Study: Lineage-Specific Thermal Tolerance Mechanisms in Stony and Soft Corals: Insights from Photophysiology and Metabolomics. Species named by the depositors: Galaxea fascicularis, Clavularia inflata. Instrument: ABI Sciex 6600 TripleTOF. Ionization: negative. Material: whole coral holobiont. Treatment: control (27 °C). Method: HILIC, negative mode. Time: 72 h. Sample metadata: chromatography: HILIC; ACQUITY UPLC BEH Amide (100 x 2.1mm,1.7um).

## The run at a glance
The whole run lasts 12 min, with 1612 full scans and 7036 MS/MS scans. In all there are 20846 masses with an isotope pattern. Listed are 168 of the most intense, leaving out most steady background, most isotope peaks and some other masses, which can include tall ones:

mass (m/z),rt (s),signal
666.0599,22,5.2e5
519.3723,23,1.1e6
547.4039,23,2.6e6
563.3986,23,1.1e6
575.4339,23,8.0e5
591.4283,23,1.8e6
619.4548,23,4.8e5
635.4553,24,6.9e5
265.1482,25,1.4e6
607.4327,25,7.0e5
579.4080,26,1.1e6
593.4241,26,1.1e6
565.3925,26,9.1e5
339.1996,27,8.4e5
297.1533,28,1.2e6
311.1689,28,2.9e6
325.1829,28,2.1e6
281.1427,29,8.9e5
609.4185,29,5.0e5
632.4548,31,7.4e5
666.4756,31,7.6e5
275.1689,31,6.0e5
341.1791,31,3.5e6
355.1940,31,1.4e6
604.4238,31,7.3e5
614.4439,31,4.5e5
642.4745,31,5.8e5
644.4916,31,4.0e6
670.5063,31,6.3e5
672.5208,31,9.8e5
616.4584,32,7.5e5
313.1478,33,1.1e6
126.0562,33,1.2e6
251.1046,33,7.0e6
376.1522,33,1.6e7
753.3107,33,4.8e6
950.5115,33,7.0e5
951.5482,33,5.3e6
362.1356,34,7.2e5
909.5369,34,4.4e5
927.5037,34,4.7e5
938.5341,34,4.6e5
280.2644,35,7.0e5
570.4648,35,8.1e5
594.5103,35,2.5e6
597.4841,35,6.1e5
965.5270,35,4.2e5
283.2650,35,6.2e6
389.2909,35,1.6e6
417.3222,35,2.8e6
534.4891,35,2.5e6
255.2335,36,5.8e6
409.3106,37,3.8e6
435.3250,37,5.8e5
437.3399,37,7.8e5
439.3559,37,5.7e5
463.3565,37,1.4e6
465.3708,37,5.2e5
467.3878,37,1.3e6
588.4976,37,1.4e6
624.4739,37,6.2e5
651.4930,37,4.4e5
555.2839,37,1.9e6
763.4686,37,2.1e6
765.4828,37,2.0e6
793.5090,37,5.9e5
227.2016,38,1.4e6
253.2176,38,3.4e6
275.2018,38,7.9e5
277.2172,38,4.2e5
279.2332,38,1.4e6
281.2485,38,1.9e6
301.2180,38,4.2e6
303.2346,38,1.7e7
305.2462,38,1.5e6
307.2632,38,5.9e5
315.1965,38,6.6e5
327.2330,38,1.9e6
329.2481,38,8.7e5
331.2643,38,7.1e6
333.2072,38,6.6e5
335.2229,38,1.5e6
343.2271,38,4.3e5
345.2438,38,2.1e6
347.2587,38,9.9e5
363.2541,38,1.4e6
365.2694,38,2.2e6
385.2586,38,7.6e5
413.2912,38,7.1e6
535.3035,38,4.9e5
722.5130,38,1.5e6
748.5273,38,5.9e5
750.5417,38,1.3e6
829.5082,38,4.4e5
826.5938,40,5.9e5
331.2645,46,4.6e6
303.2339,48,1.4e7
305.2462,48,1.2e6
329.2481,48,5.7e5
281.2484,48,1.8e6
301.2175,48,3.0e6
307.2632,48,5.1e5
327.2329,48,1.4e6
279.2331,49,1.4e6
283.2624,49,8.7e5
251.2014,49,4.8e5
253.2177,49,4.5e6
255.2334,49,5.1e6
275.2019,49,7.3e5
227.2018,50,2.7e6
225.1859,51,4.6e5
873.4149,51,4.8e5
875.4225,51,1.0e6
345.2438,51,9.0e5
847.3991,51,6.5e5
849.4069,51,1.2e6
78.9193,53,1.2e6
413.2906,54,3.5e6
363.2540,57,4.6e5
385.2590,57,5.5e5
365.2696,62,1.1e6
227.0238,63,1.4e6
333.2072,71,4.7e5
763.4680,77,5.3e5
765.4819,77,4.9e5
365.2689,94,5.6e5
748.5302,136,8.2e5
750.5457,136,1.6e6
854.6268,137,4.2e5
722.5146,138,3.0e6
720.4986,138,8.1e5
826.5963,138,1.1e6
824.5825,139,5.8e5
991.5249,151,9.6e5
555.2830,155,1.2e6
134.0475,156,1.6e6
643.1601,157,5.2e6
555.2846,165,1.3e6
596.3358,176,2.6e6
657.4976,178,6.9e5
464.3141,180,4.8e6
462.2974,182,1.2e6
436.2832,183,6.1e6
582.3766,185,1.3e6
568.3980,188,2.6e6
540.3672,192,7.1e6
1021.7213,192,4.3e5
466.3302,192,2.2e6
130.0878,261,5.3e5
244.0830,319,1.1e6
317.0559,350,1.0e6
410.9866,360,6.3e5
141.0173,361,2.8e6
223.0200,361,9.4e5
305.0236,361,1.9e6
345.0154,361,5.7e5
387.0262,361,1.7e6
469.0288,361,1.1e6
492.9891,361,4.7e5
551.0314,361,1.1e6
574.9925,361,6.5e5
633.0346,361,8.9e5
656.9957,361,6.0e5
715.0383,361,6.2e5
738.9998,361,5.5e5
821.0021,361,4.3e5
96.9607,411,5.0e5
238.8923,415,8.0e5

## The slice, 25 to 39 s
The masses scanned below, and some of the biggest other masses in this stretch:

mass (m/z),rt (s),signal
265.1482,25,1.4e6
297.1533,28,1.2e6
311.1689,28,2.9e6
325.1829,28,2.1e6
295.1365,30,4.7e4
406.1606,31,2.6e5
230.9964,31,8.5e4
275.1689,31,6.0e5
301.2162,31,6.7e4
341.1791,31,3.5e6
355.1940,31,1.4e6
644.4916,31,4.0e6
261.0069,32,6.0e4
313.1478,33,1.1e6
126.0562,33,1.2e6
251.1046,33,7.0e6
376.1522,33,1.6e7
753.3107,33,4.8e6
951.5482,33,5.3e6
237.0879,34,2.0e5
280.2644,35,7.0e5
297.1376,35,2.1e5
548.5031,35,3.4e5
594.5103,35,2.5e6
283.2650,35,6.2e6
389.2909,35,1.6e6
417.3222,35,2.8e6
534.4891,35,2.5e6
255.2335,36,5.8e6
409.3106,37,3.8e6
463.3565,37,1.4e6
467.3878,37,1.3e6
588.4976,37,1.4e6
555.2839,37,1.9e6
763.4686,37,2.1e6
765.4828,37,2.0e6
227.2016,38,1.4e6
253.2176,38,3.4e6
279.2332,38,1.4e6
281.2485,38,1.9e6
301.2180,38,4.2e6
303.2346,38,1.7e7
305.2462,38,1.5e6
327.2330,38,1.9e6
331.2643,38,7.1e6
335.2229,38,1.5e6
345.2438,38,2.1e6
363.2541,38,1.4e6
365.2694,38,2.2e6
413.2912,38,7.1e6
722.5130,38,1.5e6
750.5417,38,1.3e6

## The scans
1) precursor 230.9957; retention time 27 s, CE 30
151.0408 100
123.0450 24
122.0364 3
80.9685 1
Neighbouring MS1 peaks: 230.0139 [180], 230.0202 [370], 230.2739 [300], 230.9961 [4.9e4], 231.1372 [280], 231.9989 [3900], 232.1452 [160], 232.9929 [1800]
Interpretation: Likely formula C8H8O6S ([M-H]-, ion C8H7O6S-). Likely class: Organic sulfuric acids and derivatives.
Annotated peaks: 123.0450 C7H7O2- loss of CO4S | 151.0408 C8H7O3- loss of SO3

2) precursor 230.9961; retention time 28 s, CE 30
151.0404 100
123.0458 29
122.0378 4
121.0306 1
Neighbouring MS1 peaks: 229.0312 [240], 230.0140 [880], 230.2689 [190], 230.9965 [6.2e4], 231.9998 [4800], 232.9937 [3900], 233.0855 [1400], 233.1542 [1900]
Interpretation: Likely formula C8H8O6S ([M-H]-, ion C8H7O6S-). Likely class: Organic sulfuric acids and derivatives.
Annotated peaks: 123.0458 C7H7O2- loss of CO4S | 151.0404 C8H7O3- loss of SO3

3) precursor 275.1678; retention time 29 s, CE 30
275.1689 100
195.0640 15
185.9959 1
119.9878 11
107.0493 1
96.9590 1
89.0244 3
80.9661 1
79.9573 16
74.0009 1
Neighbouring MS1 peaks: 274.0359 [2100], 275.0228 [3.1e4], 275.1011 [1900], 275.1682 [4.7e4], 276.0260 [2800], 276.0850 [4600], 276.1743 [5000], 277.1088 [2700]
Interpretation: Tentatively tetradec-1-ene-1-sulfonic acid, CCCCCCCCCCCCC=CS(=O)(=O)O or a related isomer (C14H28O3S, [M-H]-). Likely class: Organic sulfonic acids and derivatives. A better scan would help confirm this.
Structure candidates for C14H28O3S [M-H]-, most likely first: tetradec-1-ene-1-sulfonic acid, CCCCCCCCCCCCC=CS(=O)(=O)O, p=0.40 | other, p=0.60
Annotated peaks: 80.9661 HO3S- loss of C14H26 | 89.0244 C3H5O3- loss of C11H22S | 107.0493 C7H7O- | 275.1689 C14H27O3S- precursor

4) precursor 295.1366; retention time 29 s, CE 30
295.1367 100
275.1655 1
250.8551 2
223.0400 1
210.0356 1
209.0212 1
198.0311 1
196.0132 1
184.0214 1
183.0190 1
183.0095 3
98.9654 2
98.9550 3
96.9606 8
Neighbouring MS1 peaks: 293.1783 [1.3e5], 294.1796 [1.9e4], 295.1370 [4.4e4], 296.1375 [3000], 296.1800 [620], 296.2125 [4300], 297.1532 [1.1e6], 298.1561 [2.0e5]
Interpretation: Ion formula C16H23O3S-; adduct and structure open. This ion alone may not settle the call.

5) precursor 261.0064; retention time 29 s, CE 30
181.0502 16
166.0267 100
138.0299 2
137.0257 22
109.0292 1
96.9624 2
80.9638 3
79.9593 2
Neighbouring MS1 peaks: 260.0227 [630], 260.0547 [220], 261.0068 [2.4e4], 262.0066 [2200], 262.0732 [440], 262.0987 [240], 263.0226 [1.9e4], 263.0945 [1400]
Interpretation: Likely formula C9H10O7S ([M-H]-, ion C9H9O7S-).
Annotated peaks: 166.0267 C8H6O4-• | 181.0502 C9H9O4- loss of SO3

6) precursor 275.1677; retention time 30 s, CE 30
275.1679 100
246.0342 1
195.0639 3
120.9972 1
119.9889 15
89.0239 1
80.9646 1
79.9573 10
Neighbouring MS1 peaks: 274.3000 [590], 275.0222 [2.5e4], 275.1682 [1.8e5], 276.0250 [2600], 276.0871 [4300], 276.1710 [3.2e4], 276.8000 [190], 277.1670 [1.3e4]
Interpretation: Likely formula C14H28O3S ([M-H]-, ion C14H27O3S-). Likely class: Organic sulfonic acids and derivatives.
Structure candidates for C14H28O3S [M-H]-, most likely first: tetradec-1-ene-1-sulfonic acid, CCCCCCCCCCCCC=CS(=O)(=O)O, p=0.44 | other, p=0.56
Annotated peaks: 80.9646 HO3S- loss of C14H26 | 89.0239 C3H5O3- loss of C11H22S | 120.9972 C3H5O3S- loss of C11H22 | 275.1679 C14H27O3S- precursor

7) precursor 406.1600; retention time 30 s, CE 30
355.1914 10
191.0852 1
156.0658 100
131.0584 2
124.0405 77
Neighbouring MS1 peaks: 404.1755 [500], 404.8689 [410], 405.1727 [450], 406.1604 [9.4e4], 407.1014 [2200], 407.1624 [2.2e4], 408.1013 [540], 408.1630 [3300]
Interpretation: Best ion formula, uncertain: C19H24N3O7-.
Annotated peaks: 124.0405 C6H6NO2- | 156.0658 C7H10NO3-

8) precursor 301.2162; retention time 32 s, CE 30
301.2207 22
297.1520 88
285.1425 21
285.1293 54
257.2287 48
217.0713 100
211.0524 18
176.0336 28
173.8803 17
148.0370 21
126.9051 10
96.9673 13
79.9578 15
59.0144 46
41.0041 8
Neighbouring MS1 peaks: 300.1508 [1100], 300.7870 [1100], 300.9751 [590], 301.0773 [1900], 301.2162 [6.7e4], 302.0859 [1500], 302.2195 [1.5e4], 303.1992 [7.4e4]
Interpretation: Ion formula C20H29O2-; adduct and structure open. A better scan would help confirm this. Some main peaks are unassigned, so the spectrum may be mixed.

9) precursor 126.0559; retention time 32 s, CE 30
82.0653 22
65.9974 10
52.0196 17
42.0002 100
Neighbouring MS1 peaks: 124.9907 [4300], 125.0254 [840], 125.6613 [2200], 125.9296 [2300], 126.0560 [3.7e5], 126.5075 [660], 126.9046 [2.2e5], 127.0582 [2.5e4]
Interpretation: Ion formula C6H8NO2-; adduct and structure open. Some main peaks are unassigned, so the spectrum may be mixed.

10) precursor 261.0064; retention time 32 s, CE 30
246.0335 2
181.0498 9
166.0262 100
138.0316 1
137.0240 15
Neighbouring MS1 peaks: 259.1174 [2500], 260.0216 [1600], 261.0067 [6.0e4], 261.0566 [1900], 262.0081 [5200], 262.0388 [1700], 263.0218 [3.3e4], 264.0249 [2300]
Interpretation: Likely formula C9H10O7S ([M-H]-, ion C9H9O7S-).
Annotated peaks: 137.0240 C7H5O3- loss of C2H4O4S | 166.0262 C8H6O4-• | 181.0498 C9H9O4- loss of SO3

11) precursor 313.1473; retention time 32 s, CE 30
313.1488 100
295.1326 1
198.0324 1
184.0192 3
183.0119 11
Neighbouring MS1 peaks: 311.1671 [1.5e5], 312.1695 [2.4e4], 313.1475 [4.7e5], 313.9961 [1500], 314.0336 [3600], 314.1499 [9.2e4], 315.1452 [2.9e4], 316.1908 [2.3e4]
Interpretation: Likely formula C16H26O4S ([M-H]-, ion C16H25O4S-).
Annotated peaks: 183.0119 C8H7O3S- loss of C8H18O | 184.0192 C8H8O3S-• | 313.1488 C16H25O4S- precursor

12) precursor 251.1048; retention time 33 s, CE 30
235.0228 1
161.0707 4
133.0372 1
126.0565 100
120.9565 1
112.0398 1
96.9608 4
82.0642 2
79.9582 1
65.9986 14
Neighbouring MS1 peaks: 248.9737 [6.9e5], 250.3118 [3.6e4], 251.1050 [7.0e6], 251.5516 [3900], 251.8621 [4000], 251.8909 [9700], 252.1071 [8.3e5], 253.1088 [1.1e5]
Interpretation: Best ion formula, uncertain: C12H15N2O4-.
Annotated peaks: 65.9986 C3NO- loss of C9H15NO3 | 126.0565 C6H8NO2- loss of C6H7NO2

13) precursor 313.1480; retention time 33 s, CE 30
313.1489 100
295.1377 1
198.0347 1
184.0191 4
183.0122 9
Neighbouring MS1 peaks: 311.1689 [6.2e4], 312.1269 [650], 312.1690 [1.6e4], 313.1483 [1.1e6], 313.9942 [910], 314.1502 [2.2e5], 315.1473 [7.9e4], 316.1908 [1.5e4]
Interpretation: Likely formula C16H26O4S ([M-H]-, ion C16H25O4S-). Likely class: Benzene and substituted derivatives.
Annotated peaks: 183.0122 C8H7O3S- loss of C8H18O | 184.0191 C8H8O3S-• | 295.1377 C16H23O3S- loss of H2O | 313.1489 C16H25O4S- precursor

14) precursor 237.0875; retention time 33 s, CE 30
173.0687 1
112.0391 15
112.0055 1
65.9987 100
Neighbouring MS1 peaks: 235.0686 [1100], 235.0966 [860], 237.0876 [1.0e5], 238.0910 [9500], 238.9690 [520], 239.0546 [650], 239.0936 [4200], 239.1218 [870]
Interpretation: Likely formula C11H14N2O4 ([M-H]-, ion C11H13N2O4-). A better scan would help confirm this.
Annotated peaks: 65.9987 C3NO- loss of C8H13NO3

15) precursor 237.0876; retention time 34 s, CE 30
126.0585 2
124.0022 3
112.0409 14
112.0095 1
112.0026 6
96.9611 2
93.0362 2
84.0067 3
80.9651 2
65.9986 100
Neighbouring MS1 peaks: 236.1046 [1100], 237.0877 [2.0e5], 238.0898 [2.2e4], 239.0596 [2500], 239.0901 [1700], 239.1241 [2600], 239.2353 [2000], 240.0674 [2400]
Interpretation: Likely formula C11H14N2O4 ([M-H]-, ion C11H13N2O4-). A better scan would help confirm this.
Annotated peaks: 65.9986 C3NO- loss of C8H13NO3 | 112.0409 C5H6NO2- loss of C6H7NO2

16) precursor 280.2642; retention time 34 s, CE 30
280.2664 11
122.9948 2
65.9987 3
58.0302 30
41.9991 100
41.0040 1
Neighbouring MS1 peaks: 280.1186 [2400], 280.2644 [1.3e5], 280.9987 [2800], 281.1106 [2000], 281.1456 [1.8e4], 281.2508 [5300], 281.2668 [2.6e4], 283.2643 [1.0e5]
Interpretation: Best ion formula, uncertain: C18H34NO-.
Annotated peaks: 41.9991 CNO- | 58.0302 C2H4NO- | 280.2664 C18H34NO- precursor

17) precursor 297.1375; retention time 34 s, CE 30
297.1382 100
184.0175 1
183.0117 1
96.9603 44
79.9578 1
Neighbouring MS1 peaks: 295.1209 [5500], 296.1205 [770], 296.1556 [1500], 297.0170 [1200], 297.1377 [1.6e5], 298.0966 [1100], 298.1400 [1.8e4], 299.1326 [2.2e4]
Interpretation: Likely formula C12H26O6S ([M-H]-, ion C12H25O6S-). Likely class: Organic sulfuric acids and derivatives.
Annotated peaks: 96.9603 HO4S- | 297.1382 C12H25O6S- precursor

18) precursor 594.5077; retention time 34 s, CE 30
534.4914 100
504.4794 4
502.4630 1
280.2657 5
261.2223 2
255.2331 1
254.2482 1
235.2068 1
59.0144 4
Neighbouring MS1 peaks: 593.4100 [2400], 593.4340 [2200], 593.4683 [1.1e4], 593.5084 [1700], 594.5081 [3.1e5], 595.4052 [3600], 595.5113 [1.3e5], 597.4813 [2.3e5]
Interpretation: Ion formula C36H68NO5-; adduct and structure open.
Annotated peaks: 280.2657 C18H34NO- | 534.4914 C34H64NO3- loss of C2H4O2

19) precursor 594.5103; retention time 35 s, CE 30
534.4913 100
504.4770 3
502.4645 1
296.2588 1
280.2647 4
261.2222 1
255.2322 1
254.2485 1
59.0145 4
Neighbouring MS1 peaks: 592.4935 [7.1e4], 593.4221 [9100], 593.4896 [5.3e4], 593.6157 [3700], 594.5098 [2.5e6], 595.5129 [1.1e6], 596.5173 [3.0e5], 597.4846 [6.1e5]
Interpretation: Ion formula C36H68NO5-; adduct and structure open.
Annotated peaks: 280.2647 C18H34NO- | 534.4913 C34H64NO3- loss of C2H4O2

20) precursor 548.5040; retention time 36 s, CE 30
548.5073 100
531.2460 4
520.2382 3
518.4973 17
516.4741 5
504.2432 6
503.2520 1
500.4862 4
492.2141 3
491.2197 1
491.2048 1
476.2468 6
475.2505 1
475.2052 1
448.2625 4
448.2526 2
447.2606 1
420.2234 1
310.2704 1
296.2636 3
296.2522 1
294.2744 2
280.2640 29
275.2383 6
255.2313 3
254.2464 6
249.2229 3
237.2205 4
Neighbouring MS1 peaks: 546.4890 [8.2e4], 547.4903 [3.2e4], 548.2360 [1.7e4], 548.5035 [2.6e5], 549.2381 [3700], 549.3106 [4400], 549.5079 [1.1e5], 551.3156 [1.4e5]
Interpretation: Best ion formula, uncertain: C35H66NO3-. This ion alone may not settle the call.

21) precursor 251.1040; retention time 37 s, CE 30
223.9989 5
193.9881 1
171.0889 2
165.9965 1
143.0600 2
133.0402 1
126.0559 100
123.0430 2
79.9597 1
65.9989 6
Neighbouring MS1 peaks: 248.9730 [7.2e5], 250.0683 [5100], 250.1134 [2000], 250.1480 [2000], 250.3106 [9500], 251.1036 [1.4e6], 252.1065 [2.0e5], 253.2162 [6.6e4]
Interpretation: Best ion formula, uncertain: C12H15N2O4-.
Annotated peaks: 65.9989 C3NO- loss of C9H15NO3 | 126.0559 C6H8NO2- loss of C6H7NO2

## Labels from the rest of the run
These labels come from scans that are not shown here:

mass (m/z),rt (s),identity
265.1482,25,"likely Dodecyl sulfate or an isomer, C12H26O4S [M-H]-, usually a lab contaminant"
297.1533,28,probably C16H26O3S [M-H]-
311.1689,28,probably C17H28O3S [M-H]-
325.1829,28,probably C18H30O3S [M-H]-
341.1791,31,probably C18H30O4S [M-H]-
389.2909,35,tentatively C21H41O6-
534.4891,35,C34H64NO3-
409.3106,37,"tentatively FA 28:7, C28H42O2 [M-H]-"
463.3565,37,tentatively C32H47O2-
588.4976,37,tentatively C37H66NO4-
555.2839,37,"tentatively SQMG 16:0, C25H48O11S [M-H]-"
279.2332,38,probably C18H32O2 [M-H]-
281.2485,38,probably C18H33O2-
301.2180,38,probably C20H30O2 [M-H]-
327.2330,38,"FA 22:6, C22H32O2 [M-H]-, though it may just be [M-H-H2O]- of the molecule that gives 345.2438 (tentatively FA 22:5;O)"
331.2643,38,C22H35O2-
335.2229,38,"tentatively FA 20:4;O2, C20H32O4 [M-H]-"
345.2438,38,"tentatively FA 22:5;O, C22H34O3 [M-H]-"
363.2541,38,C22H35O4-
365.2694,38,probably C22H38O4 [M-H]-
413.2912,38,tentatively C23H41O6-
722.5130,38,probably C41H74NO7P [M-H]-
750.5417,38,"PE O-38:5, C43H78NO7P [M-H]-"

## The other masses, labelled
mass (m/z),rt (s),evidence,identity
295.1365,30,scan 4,probably C16H23O3S-
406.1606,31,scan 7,tentatively C19H24N3O7-
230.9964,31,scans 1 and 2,probably C8H8O6S [M-H]-
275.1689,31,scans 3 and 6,"tentatively tetradec-1-ene-1-sulfonic acid or an isomer, C14H28O3S [M-H]-, usually a lab contaminant"
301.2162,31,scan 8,probably C20H29O2- (the spectrum may be mixed)
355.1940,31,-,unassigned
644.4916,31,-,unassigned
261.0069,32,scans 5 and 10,probably C9H10O7S [M-H]-
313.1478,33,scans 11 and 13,probably C16H26O4S [M-H]-
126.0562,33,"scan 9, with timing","C6H8NO2-, probably an in-source fragment of the molecule that gives 251.1046 (tentatively C12H15N2O4-)"
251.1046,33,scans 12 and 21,tentatively C12H15N2O4-
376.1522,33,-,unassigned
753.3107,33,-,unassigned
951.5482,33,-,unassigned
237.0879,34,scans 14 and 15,probably C11H14N2O4 [M-H]-
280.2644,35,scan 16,tentatively C18H34NO-
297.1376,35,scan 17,probably C12H26O6S [M-H]-
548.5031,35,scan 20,tentatively C35H66NO3-
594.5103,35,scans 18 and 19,C36H68NO5-
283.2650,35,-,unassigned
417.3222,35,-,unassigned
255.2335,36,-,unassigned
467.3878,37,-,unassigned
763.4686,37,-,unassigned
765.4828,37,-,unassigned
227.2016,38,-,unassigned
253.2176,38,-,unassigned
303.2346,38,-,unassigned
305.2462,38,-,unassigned